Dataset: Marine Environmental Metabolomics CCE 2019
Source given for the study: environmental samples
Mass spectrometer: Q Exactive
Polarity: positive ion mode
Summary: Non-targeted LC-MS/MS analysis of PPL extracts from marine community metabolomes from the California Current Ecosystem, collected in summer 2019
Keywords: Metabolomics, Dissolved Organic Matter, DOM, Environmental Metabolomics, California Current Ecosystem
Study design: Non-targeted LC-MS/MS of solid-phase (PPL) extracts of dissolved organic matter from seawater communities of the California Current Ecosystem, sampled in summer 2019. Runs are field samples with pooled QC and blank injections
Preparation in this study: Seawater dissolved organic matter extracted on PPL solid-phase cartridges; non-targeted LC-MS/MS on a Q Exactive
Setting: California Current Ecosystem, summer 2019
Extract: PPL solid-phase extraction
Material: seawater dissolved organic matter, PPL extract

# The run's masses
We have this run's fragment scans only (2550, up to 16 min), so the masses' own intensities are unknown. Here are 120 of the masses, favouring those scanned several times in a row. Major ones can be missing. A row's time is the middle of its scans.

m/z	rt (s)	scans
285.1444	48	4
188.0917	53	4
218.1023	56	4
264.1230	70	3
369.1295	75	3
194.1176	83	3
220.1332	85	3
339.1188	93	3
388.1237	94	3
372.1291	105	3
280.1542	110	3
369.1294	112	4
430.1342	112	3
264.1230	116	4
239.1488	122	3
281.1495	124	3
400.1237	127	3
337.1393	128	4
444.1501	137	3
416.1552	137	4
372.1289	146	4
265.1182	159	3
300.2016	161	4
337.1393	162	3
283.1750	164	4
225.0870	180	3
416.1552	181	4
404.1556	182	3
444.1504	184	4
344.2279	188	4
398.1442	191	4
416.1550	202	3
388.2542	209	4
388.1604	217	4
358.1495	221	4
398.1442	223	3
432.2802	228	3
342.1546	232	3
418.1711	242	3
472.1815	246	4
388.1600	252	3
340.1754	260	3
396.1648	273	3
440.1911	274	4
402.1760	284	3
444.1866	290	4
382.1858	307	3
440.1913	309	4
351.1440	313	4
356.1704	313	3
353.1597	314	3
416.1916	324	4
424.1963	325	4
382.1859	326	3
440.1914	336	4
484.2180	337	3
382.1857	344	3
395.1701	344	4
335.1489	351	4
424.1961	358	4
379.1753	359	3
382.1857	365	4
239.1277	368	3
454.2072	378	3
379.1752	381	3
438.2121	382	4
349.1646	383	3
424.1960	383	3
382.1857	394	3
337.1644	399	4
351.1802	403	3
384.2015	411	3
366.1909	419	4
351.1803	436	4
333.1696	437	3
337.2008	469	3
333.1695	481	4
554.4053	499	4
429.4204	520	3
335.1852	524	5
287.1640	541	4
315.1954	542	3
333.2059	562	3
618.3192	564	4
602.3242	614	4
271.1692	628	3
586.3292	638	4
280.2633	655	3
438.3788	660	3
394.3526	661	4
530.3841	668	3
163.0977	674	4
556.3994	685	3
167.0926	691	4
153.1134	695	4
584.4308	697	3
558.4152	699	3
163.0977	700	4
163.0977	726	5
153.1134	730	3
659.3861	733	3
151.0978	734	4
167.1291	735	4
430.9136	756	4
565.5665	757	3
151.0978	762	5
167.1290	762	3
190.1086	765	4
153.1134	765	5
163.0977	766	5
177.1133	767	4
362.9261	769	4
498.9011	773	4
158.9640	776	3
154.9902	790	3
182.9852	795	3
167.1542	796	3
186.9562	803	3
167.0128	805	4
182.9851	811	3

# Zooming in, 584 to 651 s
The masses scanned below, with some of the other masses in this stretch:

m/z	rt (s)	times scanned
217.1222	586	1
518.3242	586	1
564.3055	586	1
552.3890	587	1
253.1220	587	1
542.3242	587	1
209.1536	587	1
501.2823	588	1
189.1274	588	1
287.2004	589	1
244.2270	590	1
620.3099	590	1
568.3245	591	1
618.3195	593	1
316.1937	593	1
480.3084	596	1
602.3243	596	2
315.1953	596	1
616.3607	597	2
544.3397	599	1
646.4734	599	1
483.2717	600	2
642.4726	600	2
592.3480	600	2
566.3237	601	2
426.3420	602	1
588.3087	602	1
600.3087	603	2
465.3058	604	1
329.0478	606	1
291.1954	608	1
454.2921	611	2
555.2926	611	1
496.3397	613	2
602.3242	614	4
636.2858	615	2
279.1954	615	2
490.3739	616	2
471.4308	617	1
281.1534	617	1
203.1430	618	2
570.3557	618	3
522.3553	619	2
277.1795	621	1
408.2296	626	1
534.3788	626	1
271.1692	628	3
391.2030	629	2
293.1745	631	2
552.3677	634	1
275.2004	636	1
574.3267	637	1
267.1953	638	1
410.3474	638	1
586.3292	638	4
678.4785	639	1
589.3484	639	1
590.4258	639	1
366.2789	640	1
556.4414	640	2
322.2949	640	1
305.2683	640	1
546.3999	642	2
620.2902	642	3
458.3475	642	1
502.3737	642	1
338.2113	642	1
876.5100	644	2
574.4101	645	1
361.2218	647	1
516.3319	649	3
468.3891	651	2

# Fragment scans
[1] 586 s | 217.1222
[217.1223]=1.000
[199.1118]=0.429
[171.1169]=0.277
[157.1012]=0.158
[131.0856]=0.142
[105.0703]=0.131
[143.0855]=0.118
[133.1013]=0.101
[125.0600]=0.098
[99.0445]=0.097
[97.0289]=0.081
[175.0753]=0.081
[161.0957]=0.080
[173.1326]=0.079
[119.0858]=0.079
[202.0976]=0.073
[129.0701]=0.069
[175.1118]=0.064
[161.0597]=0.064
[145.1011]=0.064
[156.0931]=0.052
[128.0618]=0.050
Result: The ion is C14H17O2+. Estimated probability 1.00.
Assigned peaks:
- 97.0289: C5H5O2+
- 99.0445: C5H7O2+
- 105.0703: C8H9+
- 119.0858: C9H11+ (C5H6O2 lost)
- 125.0600: C7H9O2+ (C7H8 lost)
- 128.0618: C10H8+•
- 129.0701: C10H9+ (C4H8O2 lost)
- 131.0856: C10H11+ (C4H6O2 lost)
- 143.0855: C11H11+ (C3H6O2 lost)
- 156.0931: C12H12+•
- 157.1012: C12H13+ (C2H4O2 lost)
- 161.0597: C10H9O2+ (C4H8 lost)
- 161.0957: C11H13O+ (C3H4O lost)
- 171.1169: C13H15+ (CH2O2 lost)
- 173.1326: C13H17+ (CO2 lost)
- 175.0753: C11H11O2+ (C3H6 lost)
- 175.1118: C12H15O+ (C2H2O lost)
- 199.1118: C14H15O+ (H2O lost)
- 217.1223: precursor

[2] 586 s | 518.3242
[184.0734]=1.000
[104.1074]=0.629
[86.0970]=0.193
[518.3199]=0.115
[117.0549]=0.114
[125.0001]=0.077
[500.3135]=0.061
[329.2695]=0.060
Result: Level 3: LPC 18:3 | C26H48NO7P | [M+H]+.
Assigned peaks:
- 86.0970: C5H12N+
- 104.1074: C5H14NO+
- 117.0549: C5H9O3+
- 125.0001: C2H6O4P+
- 184.0734: C5H15NO4P+
- 329.2695: C19H37O4+
- 500.3135: C26H47NO6P+ (H2O lost)
- 518.3199: precursor

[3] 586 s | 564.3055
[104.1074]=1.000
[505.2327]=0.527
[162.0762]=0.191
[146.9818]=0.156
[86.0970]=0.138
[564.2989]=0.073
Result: Probably LPC 20:5, C28H48NO7P, as [M+Na]+. Estimated probability 0.72.
Assigned peaks:
- 86.0970: C5H12N+
- 104.1074: C5H14NO+
- 146.9818: C2H5NaO4P+
- 162.0762: C6H12NO4+
- 505.2327: C25H39NaO7P+ (C3H9N lost)

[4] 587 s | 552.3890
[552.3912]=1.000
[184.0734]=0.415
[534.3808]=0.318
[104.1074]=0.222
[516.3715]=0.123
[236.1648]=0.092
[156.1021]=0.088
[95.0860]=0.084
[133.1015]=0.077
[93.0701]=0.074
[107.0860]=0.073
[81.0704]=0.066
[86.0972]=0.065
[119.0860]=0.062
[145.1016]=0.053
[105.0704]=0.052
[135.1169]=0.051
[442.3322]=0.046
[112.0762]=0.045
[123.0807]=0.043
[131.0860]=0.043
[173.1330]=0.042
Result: Precursor loses H2O to 534.3808. Low-mass fragments fit 173.1330 C13H17+, 156.1021 C8H14NO2+, 135.1169 C10H15+, 131.0860 C10H11+, 123.0807 C8H11O+, 119.0860 C9H11+, 112.0762 C6H10NO+, 107.0860 C8H11+, 105.0704 C8H9+, 104.1074 C5H14NO+, 95.0860 C7H11+, 93.0701 C7H9+, 86.0972 C5H12N+, 81.0704 C6H9+. Possible markers: 104.1074 (choline).

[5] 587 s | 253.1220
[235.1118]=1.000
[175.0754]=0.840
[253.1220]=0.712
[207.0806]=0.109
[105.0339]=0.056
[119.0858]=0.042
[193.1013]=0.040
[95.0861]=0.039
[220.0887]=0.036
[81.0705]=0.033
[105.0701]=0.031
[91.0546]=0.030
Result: C17H17O2+; most likely C17H16O2 as [M+H]+. No structure assigned. Estimated probability 0.97.
Assigned peaks:
- 105.0339: C7H5O+
- 119.0858: C9H11+
- 175.0754: C11H11O2+ (C6H6 lost)
- 193.1013: C15H13+ (C2H4O2 lost)
- 207.0806: C15H11O+ (C2H6O lost)
- 235.1118: C17H15O+ (H2O lost)
- 253.1220: precursor

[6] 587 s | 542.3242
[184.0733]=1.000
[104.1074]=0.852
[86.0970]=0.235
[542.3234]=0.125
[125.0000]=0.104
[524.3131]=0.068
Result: Appears at about the same time as scan 3, and the two masses fit one molecule, C28H48NO7P, as [M+Na]+ there and [M+H]+ here. Fragments are those of a lysophosphatidylcholine. Mass fits LPC 20:5, C28H48NO7P, as [M+H]+.
Assigned peaks:
- 86.0970: C5H12N+
- 104.1074: C5H14NO+
- 125.0000: C2H6O4P+
- 184.0733: C5H15NO4P+
- 542.3234: precursor

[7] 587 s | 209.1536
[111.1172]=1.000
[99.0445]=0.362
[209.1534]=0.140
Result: The ion is C13H21O2+. Estimated probability 0.98.
Assigned peaks:
- 99.0445: C5H7O2+
- 111.1172: C8H15+ (C5H6O2 lost)
- 209.1534: precursor

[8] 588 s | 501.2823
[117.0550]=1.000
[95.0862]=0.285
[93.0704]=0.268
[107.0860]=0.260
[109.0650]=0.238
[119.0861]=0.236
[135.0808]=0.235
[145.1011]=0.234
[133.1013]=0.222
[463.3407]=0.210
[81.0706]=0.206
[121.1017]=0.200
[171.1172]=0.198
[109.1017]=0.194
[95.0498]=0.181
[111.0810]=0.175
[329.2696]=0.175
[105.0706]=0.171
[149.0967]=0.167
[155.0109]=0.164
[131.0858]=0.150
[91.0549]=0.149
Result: Low-mass fragments fit 171.1172 C13H15+, 149.0967 C10H13O+, 135.0808 C9H11O+, 131.0858 C10H11+, 121.1017 C9H13+, 119.0861 C9H11+, 117.0550 C5H9O3+, 111.0810 C7H11O+, 109.1017 C8H13+, 109.0650 C7H9O+, 107.0860 C8H11+, 105.0706 C8H9+, 95.0862 C7H11+, 95.0498 C6H7O+, 93.0704 C7H9+, 91.0549 C7H7+, 81.0706 C6H9+.

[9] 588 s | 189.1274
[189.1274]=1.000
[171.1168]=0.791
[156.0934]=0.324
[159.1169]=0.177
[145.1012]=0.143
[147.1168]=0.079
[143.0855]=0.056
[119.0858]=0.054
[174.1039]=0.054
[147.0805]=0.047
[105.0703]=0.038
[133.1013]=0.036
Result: The ion is C13H17O+. Estimated probability 1.00.
Assigned peaks:
- 105.0703: C8H9+ (C5H8O lost)
- 119.0858: C9H11+ (C4H6O lost)
- 143.0855: C11H11+ (C2H6O lost)
- 147.0805: C10H11O+ (C3H6 lost)
- 147.1168: C11H15+ (C2H2O lost)
- 156.0934: C12H12+•
- 159.1169: C12H15+ (CH2O lost)
- 171.1168: C13H15+ (H2O lost)
- 189.1274: precursor

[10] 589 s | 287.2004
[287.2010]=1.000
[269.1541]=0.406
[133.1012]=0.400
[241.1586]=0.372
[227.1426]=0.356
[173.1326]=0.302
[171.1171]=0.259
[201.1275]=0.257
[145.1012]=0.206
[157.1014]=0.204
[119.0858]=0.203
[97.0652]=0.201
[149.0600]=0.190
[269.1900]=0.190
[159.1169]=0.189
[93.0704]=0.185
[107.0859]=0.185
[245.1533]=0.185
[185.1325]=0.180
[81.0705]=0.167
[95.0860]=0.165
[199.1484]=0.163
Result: The ion is C19H27O2+. Estimated probability 1.00.
Assigned peaks:
- 81.0705: C6H9+
- 93.0704: C7H9+
- 95.0860: C7H11+
- 97.0652: C6H9O+
- 107.0859: C8H11+
- 119.0858: C9H11+
- 149.0600: C9H9O2+
- 157.1014: C12H13+
- 159.1169: C12H15+
- 171.1171: C13H15+
- 173.1326: C13H17+
- 185.1325: C14H17+
- 199.1484: C15H19+ (C4H8O2 lost)
- 201.1275: C14H17O+ (C5H10O lost)
- 241.1586: C17H21O+ (C2H6O lost)
- 269.1900: C19H25O+ (H2O lost)
- 287.2010: precursor

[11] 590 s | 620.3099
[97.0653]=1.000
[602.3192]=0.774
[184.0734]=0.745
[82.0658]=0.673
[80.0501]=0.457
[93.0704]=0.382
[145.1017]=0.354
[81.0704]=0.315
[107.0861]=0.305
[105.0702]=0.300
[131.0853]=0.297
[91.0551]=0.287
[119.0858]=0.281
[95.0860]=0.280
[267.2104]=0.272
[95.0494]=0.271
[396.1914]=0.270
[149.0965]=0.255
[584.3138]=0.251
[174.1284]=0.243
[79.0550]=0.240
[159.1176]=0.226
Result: Low-mass fragments fit 174.1284 C12H16N+, 159.1176 C12H15+, 149.0965 C10H13O+, 119.0858 C9H11+, 107.0861 C8H11+, 105.0702 C8H9+, 97.0653 C6H9O+, 95.0860 C7H11+, 95.0494 C6H7O+, 93.0704 C7H9+, 82.0658 C5H8N+, 81.0704 C6H9+, 80.0501 C5H6N+.

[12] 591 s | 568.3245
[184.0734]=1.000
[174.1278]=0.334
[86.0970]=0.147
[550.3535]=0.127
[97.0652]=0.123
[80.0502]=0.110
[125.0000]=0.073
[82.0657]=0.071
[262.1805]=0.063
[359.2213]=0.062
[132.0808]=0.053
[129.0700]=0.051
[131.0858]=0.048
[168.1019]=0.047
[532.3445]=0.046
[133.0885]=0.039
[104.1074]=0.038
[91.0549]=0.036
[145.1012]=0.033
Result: Tentatively the lipid PC 18:1;O2 (C26H50NO10P, [M+H]+). Estimated probability 0.50.
Assigned peaks:
- 80.0502: C5H6N+
- 82.0657: C5H8N+
- 86.0970: C5H12N+
- 97.0652: C6H9O+
- 125.0000: C2H6O4P+
- 129.0700: C10H9+
- 131.0858: C10H11+
- 132.0808: C9H10N+
- 168.1019: C9H14NO2+
- 174.1278: C12H16N+
- 184.0734: C5H15NO4P+
- 262.1805: C16H24NO2+
- 359.2213: C15H36O7P+

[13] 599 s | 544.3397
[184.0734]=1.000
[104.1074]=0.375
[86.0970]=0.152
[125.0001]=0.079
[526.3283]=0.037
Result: Lipid: LPC 20:4 (C28H50NO7P, [M+H]+). The chain is known only by its carbons and double bonds.
Assigned peaks:
- 86.0970: C5H12N+
- 104.1074: C5H14NO+
- 125.0001: C2H6O4P+
- 184.0734: C5H15NO4P+

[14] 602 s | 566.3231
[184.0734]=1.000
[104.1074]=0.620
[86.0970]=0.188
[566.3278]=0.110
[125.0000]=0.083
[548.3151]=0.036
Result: Elutes with scan 13, and the two masses fit one molecule, C28H50NO7P, as [M+H]+ there and [M+Na]+ here. That would make the ion C28H50NNaO7P+.
Assigned peaks:
- 86.0970: C5H12N+
- 104.1074: C5H14NO+
- 566.3278: precursor

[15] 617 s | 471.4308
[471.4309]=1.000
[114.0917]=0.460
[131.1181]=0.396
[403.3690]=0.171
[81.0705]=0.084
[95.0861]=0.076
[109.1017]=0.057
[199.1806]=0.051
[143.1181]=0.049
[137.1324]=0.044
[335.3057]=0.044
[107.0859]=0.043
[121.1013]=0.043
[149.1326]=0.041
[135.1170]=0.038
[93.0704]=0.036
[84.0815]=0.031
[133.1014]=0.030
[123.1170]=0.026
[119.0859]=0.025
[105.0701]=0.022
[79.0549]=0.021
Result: C31H55N2O+; most likely C31H54N2O as [M+H]+. No structure assigned. Estimated probability 0.96.
Chance of each structure for C31H54N2O [M+H]+:
- CC(=O)NCCCCN(CC=C(C)C)CC=C(C)CCC=C(C)CCC=C(C)CCC=C(C)C (in silico), p=10%
- something else, p=90%
Assigned peaks:
- 79.0549: C6H7+
- 81.0705: C6H9+
- 84.0815: C5H10N+
- 93.0704: C7H9+
- 95.0861: C7H11+
- 105.0701: C8H9+
- 107.0859: C8H11+
- 109.1017: C8H13+
- 114.0917: C6H12NO+
- 119.0859: C9H11+
- 121.1013: C9H13+
- 123.1170: C9H15+
- 131.1181: C6H15N2O+
- 135.1170: C10H15+
- 137.1324: C10H17+
- 143.1181: C7H15N2O+
- 149.1326: C11H17+
- 199.1806: C11H23N2O+
- 335.3057: C21H39N2O+
- 403.3690: C26H47N2O+ (C5H8 lost)
- 471.4309: precursor

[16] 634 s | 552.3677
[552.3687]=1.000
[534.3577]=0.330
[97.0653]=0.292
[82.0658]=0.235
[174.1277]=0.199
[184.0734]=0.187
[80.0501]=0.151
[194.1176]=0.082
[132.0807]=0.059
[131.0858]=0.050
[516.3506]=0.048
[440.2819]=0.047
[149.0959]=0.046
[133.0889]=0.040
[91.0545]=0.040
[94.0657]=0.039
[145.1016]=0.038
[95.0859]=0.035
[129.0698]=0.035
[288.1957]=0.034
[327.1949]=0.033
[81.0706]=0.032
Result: Formula only (level 4): ion C34H50NO5+; adduct uncertain.
Assigned peaks:
- 80.0501: C5H6N+
- 81.0706: C6H9+
- 82.0658: C5H8N+
- 91.0545: C7H7+
- 94.0657: C6H8N+
- 95.0859: C7H11+
- 97.0653: C6H9O+
- 129.0698: C10H9+
- 131.0858: C10H11+
- 132.0807: C9H10N+
- 149.0959: C10H13O+
- 174.1277: C12H16N+
- 194.1176: C11H16NO2+
- 288.1957: C18H26NO2+
- 440.2819: C27H38NO4+
- 534.3577: C34H48NO4+ (H2O lost)
- 552.3687: precursor

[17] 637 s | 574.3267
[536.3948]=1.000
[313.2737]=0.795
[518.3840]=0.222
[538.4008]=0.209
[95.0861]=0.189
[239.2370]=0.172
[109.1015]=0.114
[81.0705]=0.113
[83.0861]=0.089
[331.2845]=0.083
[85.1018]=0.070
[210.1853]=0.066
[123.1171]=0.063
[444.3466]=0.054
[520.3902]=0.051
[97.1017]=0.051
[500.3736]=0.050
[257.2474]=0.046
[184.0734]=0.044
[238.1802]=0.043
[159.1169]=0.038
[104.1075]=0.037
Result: Best ion formula, uncertain: C25H52NO11S+. Some main peaks are unassigned, so the spectrum may be mixed.

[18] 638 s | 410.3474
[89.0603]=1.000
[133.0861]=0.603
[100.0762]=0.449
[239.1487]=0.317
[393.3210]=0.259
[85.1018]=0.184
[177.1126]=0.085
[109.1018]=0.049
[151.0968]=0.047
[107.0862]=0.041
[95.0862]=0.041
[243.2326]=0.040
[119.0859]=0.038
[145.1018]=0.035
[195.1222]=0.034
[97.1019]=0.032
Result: The ion is C21H48NO6+. Estimated probability 1.00. Likely class: Organooxygen compounds.
Assigned peaks:
- 85.1018: C6H13+
- 95.0862: C7H11+
- 107.0862: C8H11+
- 109.1018: C8H13+
- 151.0968: C6H15O4+
- 239.1487: C10H23O6+
- 393.3210: C21H45O6+ (NH3 lost)

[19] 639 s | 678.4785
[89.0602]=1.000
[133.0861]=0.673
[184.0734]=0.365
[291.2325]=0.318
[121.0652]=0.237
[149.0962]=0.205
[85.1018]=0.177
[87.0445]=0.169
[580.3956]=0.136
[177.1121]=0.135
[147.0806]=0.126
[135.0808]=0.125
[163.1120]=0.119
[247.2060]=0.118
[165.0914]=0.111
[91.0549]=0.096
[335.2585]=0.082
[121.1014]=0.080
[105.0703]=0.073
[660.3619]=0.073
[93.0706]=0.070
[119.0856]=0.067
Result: Low-mass fragments fit 163.1120 C11H15O+, 149.0962 C10H13O+, 135.0808 C9H11O+, 121.1014 C9H13+, 121.0652 C8H9O+, 119.0856 C9H11+, 105.0703 C8H9+, 93.0706 C7H9+, 91.0549 C7H7+, 89.0602 C4H9O2+, 87.0445 C4H7O2+, 85.1018 C6H13+. Possible markers: 89.0602 (polyethylene glycol unit).

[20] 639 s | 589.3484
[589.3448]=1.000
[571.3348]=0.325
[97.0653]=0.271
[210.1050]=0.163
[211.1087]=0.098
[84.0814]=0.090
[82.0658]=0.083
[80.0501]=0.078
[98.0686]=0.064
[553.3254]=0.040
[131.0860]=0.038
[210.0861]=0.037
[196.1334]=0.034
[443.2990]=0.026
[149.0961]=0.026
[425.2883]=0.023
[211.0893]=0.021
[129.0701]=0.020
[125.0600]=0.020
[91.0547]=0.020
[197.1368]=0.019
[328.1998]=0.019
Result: Low-mass fragments fit 149.0961 C10H13O+, 131.0860 C10H11+, 129.0701 C10H9+, 125.0600 C7H9O2+, 97.0653 C6H9O+, 91.0547 C7H7+, 84.0814 C5H10N+, 82.0658 C5H8N+, 80.0501 C5H6N+. Possible markers: 84.0814 (lysine or pipecolate immonium).

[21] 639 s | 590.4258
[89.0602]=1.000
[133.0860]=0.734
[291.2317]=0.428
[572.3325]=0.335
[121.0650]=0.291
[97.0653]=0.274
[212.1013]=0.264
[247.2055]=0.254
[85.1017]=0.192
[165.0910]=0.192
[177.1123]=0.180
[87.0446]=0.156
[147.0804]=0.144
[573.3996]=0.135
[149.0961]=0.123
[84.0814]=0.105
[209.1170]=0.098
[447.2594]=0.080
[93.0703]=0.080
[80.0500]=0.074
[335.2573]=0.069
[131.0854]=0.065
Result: Tentatively CCCCCCCCCc1ccc(OCCOCCOCCOCCOCCOCCOCCOCCO)cc1 or a related isomer (C31H56O9, [M+NH4]+). Estimated probability 0.52. Likely class: Phenol ethers.
Chance of each structure for C31H56O9 [M+NH4]+:
- CCCCCCCCCc1ccc(OCCOCCOCCOCCOCCOCCOCCOCCO)cc1, p=30%
- CCCCCCC(C)(C)c1ccc(OCCOCCOCCOCCOCCOCCOCCOCCO)cc1, p=20%
- something else, p=50%
Assigned peaks:
- 85.1017: C6H13+
- 87.0446: C4H7O2+
- 93.0703: C7H9+
- 97.0653: C6H9O+
- 121.0650: C8H9O+
- 131.0854: C10H11+
- 147.0804: C10H11O+
- 149.0961: C10H13O+
- 165.0910: C10H13O2+
- 209.1170: C12H17O3+
- 247.2055: C17H27O+
- 291.2317: C19H31O2+
- 447.2594: C22H39O9+
- 573.3996: C31H57O9+ (NH3 lost)

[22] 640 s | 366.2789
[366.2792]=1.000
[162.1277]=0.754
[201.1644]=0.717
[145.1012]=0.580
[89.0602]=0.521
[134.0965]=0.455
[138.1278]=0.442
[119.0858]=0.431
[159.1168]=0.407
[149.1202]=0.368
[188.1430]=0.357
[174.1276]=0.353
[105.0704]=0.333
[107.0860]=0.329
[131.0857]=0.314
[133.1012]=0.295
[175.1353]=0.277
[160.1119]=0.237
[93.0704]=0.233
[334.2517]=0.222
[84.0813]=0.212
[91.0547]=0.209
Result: C25H36NO+; most likely C25H35NO as [M+H]+. No structure assigned. Estimated probability 0.78.
Chance of each structure for C25H35NO [M+H]+:
- CC1=C2CC34CCC(C)C2(CC1)C3(C)CC#CCC1CCCC12C[N+]2([O-])C4 (in silico), p=12%
- something else, p=88%
Assigned peaks:
- 84.0813: C5H10N+
- 91.0547: C7H7+
- 93.0704: C7H9+
- 105.0704: C8H9+
- 107.0860: C8H11+
- 119.0858: C9H11+
- 131.0857: C10H11+
- 134.0965: C9H12N+
- 138.1278: C9H16N+
- 149.1202: C10H15N+•
- 159.1168: C12H15+
- 160.1119: C11H14N+
- 162.1277: C11H16N+
- 174.1276: C12H16N+
- 175.1353: C12H17N+•
- 188.1430: C13H18N+
- 201.1644: C15H21+
- 366.2792: precursor

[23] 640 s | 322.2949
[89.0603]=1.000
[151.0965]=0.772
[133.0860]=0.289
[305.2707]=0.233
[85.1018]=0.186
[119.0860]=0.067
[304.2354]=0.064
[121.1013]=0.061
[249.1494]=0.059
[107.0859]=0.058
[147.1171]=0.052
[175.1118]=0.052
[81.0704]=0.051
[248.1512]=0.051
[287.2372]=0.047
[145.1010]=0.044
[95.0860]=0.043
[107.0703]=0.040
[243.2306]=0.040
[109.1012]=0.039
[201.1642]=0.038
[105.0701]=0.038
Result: Tentatively 2-[2-(2-undecoxyethoxy)ethoxy]ethanol, CCCCCCCCCCCOCCOCCOCCO or a related isomer (C17H36O4, [M+NH4]+). Estimated probability 0.66. Likely class: Organooxygen compounds.
Assigned peaks:
- 81.0704: C6H9+
- 85.1018: C6H13+
- 95.0860: C7H11+
- 107.0703: C4H11O3+
- 107.0859: C8H11+
- 119.0860: C9H11+
- 121.1013: C9H13+
- 147.1171: C11H15+
- 151.0965: C6H15O4+

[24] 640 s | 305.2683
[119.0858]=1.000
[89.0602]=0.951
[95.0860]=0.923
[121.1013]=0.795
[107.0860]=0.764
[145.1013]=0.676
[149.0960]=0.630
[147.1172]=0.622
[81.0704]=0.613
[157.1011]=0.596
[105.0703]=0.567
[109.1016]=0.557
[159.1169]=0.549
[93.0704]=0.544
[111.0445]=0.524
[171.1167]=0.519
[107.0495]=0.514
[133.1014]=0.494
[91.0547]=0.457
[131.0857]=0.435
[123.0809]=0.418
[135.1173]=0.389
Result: Elutes with scan 23, and the two masses fit one molecule, C17H36O4, as [M+NH4]+ there and [M+H]+ here. Tentatively 2-[2-(2-undecoxyethoxy)ethoxy]ethanol, CCCCCCCCCCCOCCOCCOCCO or a related isomer (C17H36O4, [M+H]+). Estimated probability 0.52. Likely class: Organooxygen compounds. A better scan would help confirm this.
Assigned peaks:
- 81.0704: C6H9+
- 91.0547: C7H7+
- 93.0704: C7H9+
- 95.0860: C7H11+
- 105.0703: C8H9+
- 107.0860: C8H11+
- 109.1016: C8H13+
- 119.0858: C9H11+
- 121.1013: C9H13+
- 123.0809: C8H11O+
- 135.1173: C10H15+
- 147.1172: C11H15+

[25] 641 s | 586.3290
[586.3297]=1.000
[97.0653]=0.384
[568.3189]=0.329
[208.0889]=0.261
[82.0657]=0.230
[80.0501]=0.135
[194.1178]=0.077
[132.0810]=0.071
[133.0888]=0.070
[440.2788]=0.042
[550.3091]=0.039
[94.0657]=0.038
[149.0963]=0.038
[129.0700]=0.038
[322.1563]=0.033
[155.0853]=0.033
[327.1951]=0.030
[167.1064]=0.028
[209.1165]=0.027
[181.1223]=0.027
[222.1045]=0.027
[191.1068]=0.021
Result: Precursor loses H2O to 568.3189, 2 H2O to 550.3091. Low-mass fragments fit 149.0963 C10H13O+, 132.0810 C9H10N+, 129.0700 C10H9+, 97.0653 C6H9O+, 94.0657 C6H8N+, 82.0657 C5H8N+, 80.0501 C5H6N+.

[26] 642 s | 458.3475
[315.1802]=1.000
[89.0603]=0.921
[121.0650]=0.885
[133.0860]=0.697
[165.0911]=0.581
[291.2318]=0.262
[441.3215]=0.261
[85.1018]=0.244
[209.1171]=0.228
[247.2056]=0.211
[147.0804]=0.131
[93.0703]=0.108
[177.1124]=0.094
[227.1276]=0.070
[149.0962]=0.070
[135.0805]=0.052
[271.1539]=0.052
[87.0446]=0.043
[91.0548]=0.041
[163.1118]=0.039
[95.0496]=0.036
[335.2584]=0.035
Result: C25H48NO6+; most likely C25H44O6 as [M+NH4]+. No structure assigned. Estimated probability 1.00.
Chance of each structure for C25H44O6 [M+NH4]+:
- CCCCCCC(C)(C)c1ccc(OCCOCCOCCOCCOCCO)cc1, p=28%
- CCCCCCCCCc1ccc(OCCOCCOCCOCCOCCO)cc1, p=14%
- something else, p=58%
Assigned peaks:
- 85.1018: C6H13+
- 87.0446: C4H7O2+
- 91.0548: C7H7+
- 93.0703: C7H9+
- 121.0650: C8H9O+
- 135.0805: C9H11O+
- 147.0804: C10H11O+
- 149.0962: C10H13O+
- 165.0911: C10H13O2+
- 209.1171: C12H17O3+
- 227.1276: C12H19O4+
- 247.2056: C17H27O+
- 271.1539: C14H23O5+
- 315.1802: C16H27O6+
- 441.3215: C25H45O6+ (NH3 lost)

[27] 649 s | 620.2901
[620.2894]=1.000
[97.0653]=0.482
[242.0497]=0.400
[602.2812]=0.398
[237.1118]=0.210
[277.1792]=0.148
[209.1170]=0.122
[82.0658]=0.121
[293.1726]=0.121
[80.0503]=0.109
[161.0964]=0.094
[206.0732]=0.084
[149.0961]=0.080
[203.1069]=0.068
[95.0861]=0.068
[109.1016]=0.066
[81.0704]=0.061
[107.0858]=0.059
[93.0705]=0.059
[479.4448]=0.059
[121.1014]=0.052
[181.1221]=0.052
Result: Level 4: C32H39FN7O3P | [M+H]+.
Assigned peaks:
- 81.0704: C6H9+
- 82.0658: C5H8N+
- 95.0861: C7H11+
- 107.0858: C8H11+
- 109.1016: C8H13+
- 121.1014: C9H13+
- 620.2894: precursor

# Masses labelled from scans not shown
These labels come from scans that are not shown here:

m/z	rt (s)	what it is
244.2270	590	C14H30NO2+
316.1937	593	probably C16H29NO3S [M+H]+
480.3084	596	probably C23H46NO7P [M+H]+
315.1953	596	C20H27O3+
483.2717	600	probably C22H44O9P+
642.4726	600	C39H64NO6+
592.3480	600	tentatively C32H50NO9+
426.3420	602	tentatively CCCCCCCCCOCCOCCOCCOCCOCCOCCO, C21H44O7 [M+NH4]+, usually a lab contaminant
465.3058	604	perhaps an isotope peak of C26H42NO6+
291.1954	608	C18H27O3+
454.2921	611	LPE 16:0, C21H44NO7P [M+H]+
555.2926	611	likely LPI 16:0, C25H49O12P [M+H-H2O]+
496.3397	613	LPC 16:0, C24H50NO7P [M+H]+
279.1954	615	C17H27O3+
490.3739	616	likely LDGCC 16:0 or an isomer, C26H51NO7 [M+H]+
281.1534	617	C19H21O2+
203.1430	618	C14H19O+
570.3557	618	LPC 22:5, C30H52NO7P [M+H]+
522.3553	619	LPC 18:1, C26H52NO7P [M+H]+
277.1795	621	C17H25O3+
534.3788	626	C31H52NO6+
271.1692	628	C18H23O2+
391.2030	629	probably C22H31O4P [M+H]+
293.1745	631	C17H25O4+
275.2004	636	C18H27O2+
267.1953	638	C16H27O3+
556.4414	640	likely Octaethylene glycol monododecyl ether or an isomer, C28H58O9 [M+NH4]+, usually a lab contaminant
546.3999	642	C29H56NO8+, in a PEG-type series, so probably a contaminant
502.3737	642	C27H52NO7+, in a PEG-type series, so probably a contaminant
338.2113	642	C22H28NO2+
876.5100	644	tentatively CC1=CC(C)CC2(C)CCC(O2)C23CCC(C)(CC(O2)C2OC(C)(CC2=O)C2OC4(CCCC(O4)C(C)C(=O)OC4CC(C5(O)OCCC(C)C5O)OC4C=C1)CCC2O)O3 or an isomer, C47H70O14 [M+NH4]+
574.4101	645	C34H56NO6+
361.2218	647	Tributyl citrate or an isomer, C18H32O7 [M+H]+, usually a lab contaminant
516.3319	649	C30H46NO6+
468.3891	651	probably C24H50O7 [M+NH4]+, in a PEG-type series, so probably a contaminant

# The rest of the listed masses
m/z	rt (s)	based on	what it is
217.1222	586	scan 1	C14H17O2+
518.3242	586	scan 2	LPC 18:3, C26H48NO7P [M+H]+
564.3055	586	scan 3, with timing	probably [M+Na]+ of the molecule that gives 542.3242 (LPC 20:5)
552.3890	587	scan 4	unknown
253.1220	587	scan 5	probably C17H16O2 [M+H]+
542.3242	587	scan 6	LPC 20:5, C28H48NO7P [M+H]+
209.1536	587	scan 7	C13H21O2+
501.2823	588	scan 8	unknown
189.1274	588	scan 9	C13H17O+
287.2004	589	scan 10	C19H27O2+
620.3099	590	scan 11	unknown
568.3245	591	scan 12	tentatively PC 18:1;O2, C26H50NO10P [M+H]+
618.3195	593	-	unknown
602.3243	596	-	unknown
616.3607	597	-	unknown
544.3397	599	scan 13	LPC 20:4, C28H50NO7P [M+H]+
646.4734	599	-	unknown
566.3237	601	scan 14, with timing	probably [M+Na]+ of the molecule that gives 544.3397 (LPC 20:4)
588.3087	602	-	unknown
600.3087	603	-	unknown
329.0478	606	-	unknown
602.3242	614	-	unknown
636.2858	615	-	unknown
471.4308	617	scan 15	probably C31H54N2O [M+H]+
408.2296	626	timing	probably [M+NH4]+ of the molecule that gives 391.2030 (C22H31O4P)
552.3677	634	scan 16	C34H50NO5+
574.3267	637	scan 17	tentatively C25H52NO11S+ (the spectrum may be mixed)
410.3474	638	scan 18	C21H48NO6+
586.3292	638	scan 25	unknown
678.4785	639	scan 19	unknown
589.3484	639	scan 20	unknown
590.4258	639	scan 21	tentatively CCCCCCCCCc1ccc(OCCOCCOCCOCCOCCOCCOCCOCCO)cc1 or an isomer, C31H56O9 [M+NH4]+, usually a lab contaminant
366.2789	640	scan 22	probably C25H35NO [M+H]+
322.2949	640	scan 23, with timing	probably [M+NH4]+ of the molecule that gives 305.2683 (tentatively 2-[2-(2-undecoxyethoxy)ethoxy]ethanol or an isomer), usually a lab contaminant
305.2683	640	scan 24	tentatively 2-[2-(2-undecoxyethoxy)ethoxy]ethanol or an isomer, C17H36O4 [M+H]+, usually a lab contaminant
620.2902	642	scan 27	probably C32H39FN7O3P [M+H]+
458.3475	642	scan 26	probably C25H44O6 [M+NH4]+, in a PEG-type series, so probably a contaminant

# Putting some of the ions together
- At 587 s, 2 masses probably come from one molecule, LPC 20:5 (C28H48NO7P): 542.3242 [M+H]+ and 564.3055 [M+Na]+.
- At 599 s, 2 masses probably come from one molecule, LPC 20:4 (C28H50NO7P): 544.3397 [M+H]+ and 566.3237 [M+Na]+.
- At 629 s, 2 masses probably come from one molecule, C22H31O4P: 391.2030 [M+H]+ and 408.2296 [M+NH4]+.
- At 640 s, 2 masses probably come from one molecule, tentatively 2-[2-(2-undecoxyethoxy)ethoxy]ethanol or an isomer (C17H36O4), usually a lab contaminant: 305.2683 [M+H]+ and 322.2949 [M+NH4]+.